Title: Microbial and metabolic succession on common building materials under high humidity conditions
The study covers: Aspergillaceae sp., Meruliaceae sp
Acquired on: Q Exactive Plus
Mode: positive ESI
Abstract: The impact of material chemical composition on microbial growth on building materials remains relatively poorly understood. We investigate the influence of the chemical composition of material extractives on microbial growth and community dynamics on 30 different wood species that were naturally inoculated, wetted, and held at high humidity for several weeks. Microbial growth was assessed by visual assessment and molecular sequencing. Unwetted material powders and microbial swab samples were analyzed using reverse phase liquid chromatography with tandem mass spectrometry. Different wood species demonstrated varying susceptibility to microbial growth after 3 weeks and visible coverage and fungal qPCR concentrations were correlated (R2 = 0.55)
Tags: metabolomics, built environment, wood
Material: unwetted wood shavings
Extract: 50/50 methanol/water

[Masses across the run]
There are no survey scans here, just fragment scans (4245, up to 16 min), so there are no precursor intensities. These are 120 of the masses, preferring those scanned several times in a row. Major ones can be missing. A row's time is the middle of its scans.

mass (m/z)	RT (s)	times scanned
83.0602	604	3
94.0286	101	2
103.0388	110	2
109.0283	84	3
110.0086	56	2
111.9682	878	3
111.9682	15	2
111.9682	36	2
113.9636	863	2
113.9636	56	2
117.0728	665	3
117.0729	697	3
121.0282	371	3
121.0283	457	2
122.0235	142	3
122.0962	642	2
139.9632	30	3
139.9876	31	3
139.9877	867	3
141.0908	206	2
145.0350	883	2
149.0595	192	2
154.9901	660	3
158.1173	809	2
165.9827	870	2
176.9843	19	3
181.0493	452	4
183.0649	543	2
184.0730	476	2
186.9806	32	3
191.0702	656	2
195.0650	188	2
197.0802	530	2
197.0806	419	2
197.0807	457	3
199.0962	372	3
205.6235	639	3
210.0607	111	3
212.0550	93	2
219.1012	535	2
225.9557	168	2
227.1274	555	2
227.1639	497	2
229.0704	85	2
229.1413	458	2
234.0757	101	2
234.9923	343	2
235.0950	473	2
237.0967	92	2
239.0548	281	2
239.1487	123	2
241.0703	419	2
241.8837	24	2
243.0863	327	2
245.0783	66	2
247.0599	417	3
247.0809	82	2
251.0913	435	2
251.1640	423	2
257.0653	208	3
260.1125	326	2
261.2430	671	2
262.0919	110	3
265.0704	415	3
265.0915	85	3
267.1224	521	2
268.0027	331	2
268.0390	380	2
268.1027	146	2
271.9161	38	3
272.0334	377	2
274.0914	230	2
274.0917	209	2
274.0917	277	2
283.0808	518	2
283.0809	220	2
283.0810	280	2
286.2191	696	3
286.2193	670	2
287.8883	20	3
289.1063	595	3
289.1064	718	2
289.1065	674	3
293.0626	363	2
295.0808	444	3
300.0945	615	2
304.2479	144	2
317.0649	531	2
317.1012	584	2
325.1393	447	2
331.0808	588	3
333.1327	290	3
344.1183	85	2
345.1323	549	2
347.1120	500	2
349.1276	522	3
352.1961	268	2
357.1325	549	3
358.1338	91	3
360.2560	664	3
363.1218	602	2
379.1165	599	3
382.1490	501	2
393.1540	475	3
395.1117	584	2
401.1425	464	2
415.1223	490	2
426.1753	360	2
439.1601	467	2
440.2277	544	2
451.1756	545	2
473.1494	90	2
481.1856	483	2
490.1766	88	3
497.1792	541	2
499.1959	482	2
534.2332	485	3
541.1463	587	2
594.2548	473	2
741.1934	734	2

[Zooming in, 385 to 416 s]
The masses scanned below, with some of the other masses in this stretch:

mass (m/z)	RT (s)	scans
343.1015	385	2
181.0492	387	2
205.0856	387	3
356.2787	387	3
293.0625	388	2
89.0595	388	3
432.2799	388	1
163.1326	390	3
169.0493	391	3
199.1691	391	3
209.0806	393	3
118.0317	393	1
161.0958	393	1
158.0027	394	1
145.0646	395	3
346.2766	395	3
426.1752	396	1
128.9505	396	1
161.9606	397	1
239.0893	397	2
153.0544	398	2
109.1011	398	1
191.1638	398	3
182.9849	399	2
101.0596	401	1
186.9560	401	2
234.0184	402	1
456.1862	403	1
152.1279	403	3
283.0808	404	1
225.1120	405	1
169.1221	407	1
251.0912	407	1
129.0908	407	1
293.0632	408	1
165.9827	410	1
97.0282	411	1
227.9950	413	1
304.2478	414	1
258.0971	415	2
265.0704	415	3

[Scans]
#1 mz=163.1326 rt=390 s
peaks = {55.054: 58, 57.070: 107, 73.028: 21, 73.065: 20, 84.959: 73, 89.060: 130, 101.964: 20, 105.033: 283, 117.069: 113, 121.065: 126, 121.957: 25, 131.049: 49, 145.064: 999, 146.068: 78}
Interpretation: Likely formula C8H18O3 ([M+H]+, ion C8H19O3+). Some main peaks are unassigned, so the spectrum may be mixed.

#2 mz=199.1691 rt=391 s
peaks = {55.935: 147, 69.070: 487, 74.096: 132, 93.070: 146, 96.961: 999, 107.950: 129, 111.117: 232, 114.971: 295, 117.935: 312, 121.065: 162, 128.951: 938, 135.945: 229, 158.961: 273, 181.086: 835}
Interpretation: Likely formula C12H22O2 ([M+H]+, ion C12H23O2+). Some main peaks are unassigned, so the spectrum may be mixed.

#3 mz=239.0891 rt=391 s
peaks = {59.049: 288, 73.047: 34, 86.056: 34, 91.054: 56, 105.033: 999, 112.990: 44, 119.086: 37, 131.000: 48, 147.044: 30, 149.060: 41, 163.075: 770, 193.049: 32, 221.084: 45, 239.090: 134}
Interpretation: [M+Na]+ of C10H16O5; best candidate, uncertain: Lactone G (AA-DEG), O=C1CCCCC(=O)OCCOCCO1. This ion alone may not settle the call. Estimated probability 0.58.
Annotated peaks:
  239.090: C10H16NaO5+ (precursor)
  163.075: C10H11O2+
  149.060: C9H9O2+
  105.033: C7H5O+
  91.054: C7H7+
  59.049: C3H7O+

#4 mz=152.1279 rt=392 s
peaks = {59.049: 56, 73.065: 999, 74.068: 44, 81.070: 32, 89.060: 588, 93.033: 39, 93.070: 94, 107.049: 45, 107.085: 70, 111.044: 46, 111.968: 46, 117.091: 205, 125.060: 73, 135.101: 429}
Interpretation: [M+NH4]+ of C6H14O3; best candidate, uncertain: 2-(2-Ethoxyethoxy)ethanol, CCOCCOCCO. Estimated probability 0.54. Likely class: Organooxygen compounds.
Structure candidates for C6H14O3 [M+NH4]+, most likely first:
  2-(2-Ethoxyethoxy)ethanol, CCOCCOCCO: 0.54
  not listed: 0.46
Annotated peaks:
  135.101: C6H15O3+
  117.091: C6H13O2+
  89.060: C4H9O2+
  73.065: C4H9O+
  59.049: C3H7O+

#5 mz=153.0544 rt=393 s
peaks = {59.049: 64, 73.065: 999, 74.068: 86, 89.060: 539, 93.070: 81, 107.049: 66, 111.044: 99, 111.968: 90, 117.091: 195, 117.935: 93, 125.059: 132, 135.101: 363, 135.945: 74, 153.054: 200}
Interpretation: The ion is C8H9O3+.

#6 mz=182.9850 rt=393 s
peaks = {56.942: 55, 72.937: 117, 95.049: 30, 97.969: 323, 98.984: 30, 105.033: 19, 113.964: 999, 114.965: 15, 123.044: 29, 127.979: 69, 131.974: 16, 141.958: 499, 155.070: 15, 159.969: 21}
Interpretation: Likely inorganic or metal-containing ion. Estimated probability 0.80.

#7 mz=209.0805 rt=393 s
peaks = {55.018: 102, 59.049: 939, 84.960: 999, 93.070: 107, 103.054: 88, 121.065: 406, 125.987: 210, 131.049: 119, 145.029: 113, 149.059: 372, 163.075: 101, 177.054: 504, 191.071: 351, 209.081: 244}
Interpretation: The ion is C11H13O4+. Estimated probability 1.00.
Structure candidates for C11H12O4 [M+H]+, most likely first:
  Sinapaldehyde, COc1cc(C=CC=O)cc(OC)c1O: 0.19
  Methyl ferulate, COC(=O)C=Cc1ccc(O)c(OC)c1: 0.06
  not listed: 0.75
Annotated peaks:
  209.081: C11H13O4+ (precursor)
  191.071: C11H11O3+
  177.054: C10H9O3+
  163.075: C10H11O2+
  149.059: C9H9O2+
  145.029: C9H5O2+
  131.049: C9H7O+
  121.065: C8H9O+
  103.054: C8H7+
  93.070: C7H9+
  59.049: C3H7O+
  55.018: C3H3O+

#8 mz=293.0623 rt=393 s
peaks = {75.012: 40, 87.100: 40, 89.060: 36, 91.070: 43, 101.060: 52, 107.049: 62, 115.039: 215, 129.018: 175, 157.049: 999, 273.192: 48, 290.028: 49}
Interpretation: Low-mass fragments fit 115.039 C5H7O3+. Formula candidates: C7H18O10P+, score 0.42; C12H14NaO7+, score 0.38; C9H13N2O9+, score 0.09. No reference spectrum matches.

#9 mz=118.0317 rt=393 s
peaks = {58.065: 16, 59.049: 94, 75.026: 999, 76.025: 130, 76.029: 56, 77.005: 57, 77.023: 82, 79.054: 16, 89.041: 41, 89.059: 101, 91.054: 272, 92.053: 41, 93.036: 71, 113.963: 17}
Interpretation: Probably not a sample metabolite as such: aluminium adduct ion, AlC2H7N2O2+. Estimated probability 0.63.

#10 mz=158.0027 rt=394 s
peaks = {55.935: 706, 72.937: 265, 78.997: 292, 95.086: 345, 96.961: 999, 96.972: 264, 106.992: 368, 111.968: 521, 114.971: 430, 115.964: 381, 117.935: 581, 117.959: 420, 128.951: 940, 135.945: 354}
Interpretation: Likely inorganic or metal-containing ion. Estimated probability 0.80.

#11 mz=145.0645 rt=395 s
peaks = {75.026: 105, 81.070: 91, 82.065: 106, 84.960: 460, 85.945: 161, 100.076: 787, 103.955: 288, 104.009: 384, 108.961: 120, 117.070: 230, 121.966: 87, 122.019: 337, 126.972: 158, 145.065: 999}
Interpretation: The ion is C10H9O+. This scan alone may not settle the call. Some main peaks are unassigned, so the spectrum may be mixed.

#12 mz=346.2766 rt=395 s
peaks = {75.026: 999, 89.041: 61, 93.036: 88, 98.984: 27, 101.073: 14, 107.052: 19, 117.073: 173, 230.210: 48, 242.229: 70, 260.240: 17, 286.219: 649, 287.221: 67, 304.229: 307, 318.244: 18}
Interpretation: Precursor loses C3H6 to 304.229. Formula candidates: C19H40NO2S+, score 0.20. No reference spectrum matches.

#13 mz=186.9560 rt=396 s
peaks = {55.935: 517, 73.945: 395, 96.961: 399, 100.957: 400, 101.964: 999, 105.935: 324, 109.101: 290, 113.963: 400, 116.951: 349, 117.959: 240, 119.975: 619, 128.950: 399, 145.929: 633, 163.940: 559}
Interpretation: Likely inorganic or metal-containing ion. Estimated probability 0.80.

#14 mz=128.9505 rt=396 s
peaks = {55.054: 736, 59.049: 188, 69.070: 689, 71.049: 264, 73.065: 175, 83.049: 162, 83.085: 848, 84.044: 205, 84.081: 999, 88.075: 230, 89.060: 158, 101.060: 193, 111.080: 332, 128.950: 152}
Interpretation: Formula: undetermined. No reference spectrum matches.

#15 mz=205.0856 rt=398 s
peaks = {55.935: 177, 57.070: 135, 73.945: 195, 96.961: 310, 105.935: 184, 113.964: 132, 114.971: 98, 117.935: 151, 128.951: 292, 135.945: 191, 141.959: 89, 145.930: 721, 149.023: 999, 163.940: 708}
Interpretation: [M+H-H2O]+ of C12H14O4; best candidate, uncertain: Monobutyl phthalate, CCCCOC(=O)c1ccccc1C(=O)O. Some main peaks are unassigned, so the spectrum may be mixed.

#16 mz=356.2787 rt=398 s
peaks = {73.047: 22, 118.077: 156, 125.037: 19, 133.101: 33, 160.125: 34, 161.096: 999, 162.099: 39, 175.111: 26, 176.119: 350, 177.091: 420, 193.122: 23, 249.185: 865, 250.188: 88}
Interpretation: [M+NH4]+ of C20H34O4; best candidate, uncertain: 1,4-bis(2-tert-butylperoxypropan-2-yl)benzene, CC(C)(C)OOC(C)(C)c1ccc(C(C)(C)OOC(C)(C)C)cc1. Estimated probability 0.57.
Structure candidates for C20H34O4 [M+NH4]+, most likely first:
  1,4-bis(2-tert-butylperoxypropan-2-yl)benzene, CC(C)(C)OOC(C)(C)c1ccc(C(C)(C)OOC(C)(C)C)cc1: 0.57
  not listed: 0.43
Annotated peaks:
  177.091: C11H13O2+
  176.119: C12H16O+•
  161.096: C11H13O+
  118.077: C9H10+•

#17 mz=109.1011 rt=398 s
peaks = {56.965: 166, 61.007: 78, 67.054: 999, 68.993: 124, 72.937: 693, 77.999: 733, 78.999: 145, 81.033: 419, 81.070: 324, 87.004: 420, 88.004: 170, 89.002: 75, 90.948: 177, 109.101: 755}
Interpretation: Tentative composition C8H13+. Some main peaks are unassigned, so the spectrum may be mixed.

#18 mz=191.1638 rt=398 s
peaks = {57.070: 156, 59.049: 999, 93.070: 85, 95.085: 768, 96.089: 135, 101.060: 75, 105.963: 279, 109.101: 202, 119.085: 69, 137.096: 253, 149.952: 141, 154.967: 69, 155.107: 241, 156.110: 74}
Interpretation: Likely formula C10H22O3 ([M+H]+, ion C10H23O3+). Estimated probability 0.88. Likely class: Organooxygen compounds.
Annotated peaks:
  109.101: C8H13+
  101.060: C5H9O2+
  95.085: C7H11+
  93.070: C7H9+
  59.049: C3H7O+
  57.070: C4H9+

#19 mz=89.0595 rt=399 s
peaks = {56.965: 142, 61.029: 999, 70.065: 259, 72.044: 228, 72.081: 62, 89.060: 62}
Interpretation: Precursor loses C2H4 to 61.029. Low-mass fragments fit 61.029 C2H5O2+. Formula: undetermined. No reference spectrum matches.

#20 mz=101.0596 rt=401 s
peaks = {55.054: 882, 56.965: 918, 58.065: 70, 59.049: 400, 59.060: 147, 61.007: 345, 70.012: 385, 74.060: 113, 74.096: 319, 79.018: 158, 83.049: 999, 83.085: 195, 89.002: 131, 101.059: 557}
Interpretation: The ion is C5H9O2+. May be an in-source fragment.

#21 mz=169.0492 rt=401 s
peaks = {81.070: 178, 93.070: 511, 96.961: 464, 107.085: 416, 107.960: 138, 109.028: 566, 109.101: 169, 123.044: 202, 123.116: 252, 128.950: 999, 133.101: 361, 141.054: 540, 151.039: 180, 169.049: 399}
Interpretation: Likely formula C8H8O4 ([M+H]+, ion C8H9O4+). Some main peaks are unassigned, so the spectrum may be mixed.

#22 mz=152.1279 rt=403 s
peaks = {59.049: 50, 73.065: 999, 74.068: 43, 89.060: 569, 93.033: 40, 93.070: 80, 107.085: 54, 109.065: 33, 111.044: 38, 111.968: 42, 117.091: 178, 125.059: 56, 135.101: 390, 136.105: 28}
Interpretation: [M+NH4]+ of C6H14O3; best candidate, uncertain: 2-(2-Ethoxyethoxy)ethanol, CCOCCOCCO. Estimated probability 0.54. Likely class: Organooxygen compounds.
Structure candidates for C6H14O3 [M+NH4]+, most likely first:
  2-(2-Ethoxyethoxy)ethanol, CCOCCOCCO: 0.54
  not listed: 0.46
Annotated peaks:
  135.101: C6H15O3+
  117.091: C6H13O2+
  89.060: C4H9O2+
  73.065: C4H9O+
  59.049: C3H7O+

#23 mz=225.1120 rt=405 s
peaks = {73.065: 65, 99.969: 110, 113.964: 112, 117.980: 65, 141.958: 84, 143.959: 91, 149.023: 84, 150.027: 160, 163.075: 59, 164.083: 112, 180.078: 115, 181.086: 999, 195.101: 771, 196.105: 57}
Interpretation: Likely formula C12H16O4 ([M+H]+, ion C12H17O4+). Estimated probability 0.77.
Annotated peaks:
  195.101: C11H15O3+
  181.086: C10H13O3+
  180.078: C10H12O3+•
  164.083: C10H12O2+•
  163.075: C10H11O2+
  73.065: C4H9O+

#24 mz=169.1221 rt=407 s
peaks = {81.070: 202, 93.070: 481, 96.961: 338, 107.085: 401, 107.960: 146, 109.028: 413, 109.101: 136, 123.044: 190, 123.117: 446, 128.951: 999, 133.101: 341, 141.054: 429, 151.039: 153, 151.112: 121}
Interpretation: Likely formula C10H16O2 ([M+H]+, ion C10H17O2+).

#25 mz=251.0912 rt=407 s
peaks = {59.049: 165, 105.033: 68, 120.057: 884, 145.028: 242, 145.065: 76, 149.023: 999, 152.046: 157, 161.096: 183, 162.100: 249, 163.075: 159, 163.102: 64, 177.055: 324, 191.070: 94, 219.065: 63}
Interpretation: Likely formula C13H14O5 ([M+H]+, ion C13H15O5+). Estimated probability 0.88.
Annotated peaks:
  219.065: C12H11O4+
  191.070: C11H11O3+
  177.055: C10H9O3+
  163.075: C10H11O2+
  161.096: C11H13O+
  152.046: C8H8O3+•
  149.023: C8H5O3+
  145.065: C10H9O+
  145.028: C9H5O2+
  120.057: C8H8O+•
  105.033: C7H5O+
  59.049: C3H7O+

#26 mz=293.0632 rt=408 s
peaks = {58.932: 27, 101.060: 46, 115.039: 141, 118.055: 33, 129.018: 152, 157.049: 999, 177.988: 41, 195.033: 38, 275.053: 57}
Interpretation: Tentative composition C14H13O7+. This scan alone may not settle the call. Estimated probability 0.75.
Annotated peaks:
  275.053: C14H11O6+
  157.049: C7H9O4+
  129.018: C5H5O4+
  115.039: C5H7O3+

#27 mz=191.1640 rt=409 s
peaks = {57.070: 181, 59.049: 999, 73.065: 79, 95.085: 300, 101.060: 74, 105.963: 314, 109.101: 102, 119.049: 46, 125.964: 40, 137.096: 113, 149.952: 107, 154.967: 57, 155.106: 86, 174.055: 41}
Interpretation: Likely formula C10H22O3 ([M+H]+, ion C10H23O3+). Estimated probability 0.88. Likely class: Organooxygen compounds.
Annotated peaks:
  109.101: C8H13+
  101.060: C5H9O2+
  95.085: C7H11+
  73.065: C4H9O+
  59.049: C3H7O+
  57.070: C4H9+

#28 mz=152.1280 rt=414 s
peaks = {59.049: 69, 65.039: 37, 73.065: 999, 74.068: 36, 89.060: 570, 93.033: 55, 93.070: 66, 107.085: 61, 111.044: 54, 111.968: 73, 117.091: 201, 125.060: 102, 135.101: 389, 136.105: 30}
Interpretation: [M+NH4]+ of C6H14O3; best candidate, uncertain: 2-(2-Ethoxyethoxy)ethanol, CCOCCOCCO. Estimated probability 0.54. Likely class: Organooxygen compounds.
Structure candidates for C6H14O3 [M+NH4]+, most likely first:
  2-(2-Ethoxyethoxy)ethanol, CCOCCOCCO: 0.54
  not listed: 0.46
Annotated peaks:
  135.101: C6H15O3+
  117.091: C6H13O2+
  89.060: C4H9O2+
  73.065: C4H9O+
  59.049: C3H7O+

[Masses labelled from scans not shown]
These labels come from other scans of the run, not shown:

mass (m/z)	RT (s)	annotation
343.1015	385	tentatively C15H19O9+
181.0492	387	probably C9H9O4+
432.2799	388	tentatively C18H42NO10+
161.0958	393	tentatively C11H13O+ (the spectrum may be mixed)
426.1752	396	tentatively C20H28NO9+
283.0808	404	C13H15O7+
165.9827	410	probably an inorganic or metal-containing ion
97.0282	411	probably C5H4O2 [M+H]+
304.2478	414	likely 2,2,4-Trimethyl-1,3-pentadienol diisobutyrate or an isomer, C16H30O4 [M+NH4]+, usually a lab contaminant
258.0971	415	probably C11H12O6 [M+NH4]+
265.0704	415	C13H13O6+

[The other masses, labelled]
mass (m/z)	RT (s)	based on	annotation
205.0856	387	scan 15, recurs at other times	tentatively Monobutyl phthalate, C12H14O4 [M+H-H2O]+ (the spectrum may be mixed), usually a lab contaminant (perhaps background, or a peak's tail)
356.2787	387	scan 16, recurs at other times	tentatively 1,4-bis(2-tert-butylperoxypropan-2-yl)benzene, C20H34O4 [M+NH4]+, usually a lab contaminant (perhaps background, or a peak's tail)
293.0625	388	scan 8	not assigned
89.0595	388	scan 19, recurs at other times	not assigned (perhaps background, or a peak's tail)
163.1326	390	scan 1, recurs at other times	probably C8H18O3 [M+H]+ (the spectrum may be mixed) (perhaps background, or a peak's tail)
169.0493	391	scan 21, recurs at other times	probably C8H8O4 [M+H]+ (the spectrum may be mixed) (perhaps background, or a peak's tail)
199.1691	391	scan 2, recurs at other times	probably C12H22O2 [M+H]+ (the spectrum may be mixed) (perhaps background, or a peak's tail)
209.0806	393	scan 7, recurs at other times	C11H13O4+ (perhaps background, or a peak's tail)
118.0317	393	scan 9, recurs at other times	probably an aluminium adduct ion (perhaps background, or a peak's tail)
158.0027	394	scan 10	probably an inorganic or metal-containing ion
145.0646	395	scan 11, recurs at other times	probably C10H9O+ (the spectrum may be mixed) (perhaps background, or a peak's tail)
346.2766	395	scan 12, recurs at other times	not assigned (perhaps background, or a peak's tail)
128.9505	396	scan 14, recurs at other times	not assigned (perhaps background, or a peak's tail)
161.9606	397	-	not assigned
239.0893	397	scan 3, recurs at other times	tentatively Lactone G (AA-DEG), C10H16O5 [M+Na]+, usually a lab contaminant (perhaps background, or a peak's tail)
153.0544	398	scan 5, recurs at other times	probably C8H9O3+ (perhaps background, or a peak's tail)
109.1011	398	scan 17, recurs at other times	tentatively C8H13+ (the spectrum may be mixed) (perhaps background, or a peak's tail)
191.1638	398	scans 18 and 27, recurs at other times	probably C10H22O3 [M+H]+ (perhaps background, or a peak's tail)
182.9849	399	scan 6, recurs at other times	probably an inorganic or metal-containing ion (perhaps background, or a peak's tail)
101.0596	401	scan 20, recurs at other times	probably C5H9O2+ (perhaps background, or a peak's tail)
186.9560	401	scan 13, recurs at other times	probably an inorganic or metal-containing ion (perhaps background, or a peak's tail)
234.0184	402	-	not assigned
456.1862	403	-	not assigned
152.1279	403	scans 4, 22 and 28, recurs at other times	tentatively 2-(2-Ethoxyethoxy)ethanol, C6H14O3 [M+NH4]+, usually a lab contaminant (perhaps background, or a peak's tail)
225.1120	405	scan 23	probably C12H16O4 [M+H]+
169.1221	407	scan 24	probably C10H16O2 [M+H]+
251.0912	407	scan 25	probably C13H14O5 [M+H]+
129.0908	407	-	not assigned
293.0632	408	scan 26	tentatively C14H13O7+
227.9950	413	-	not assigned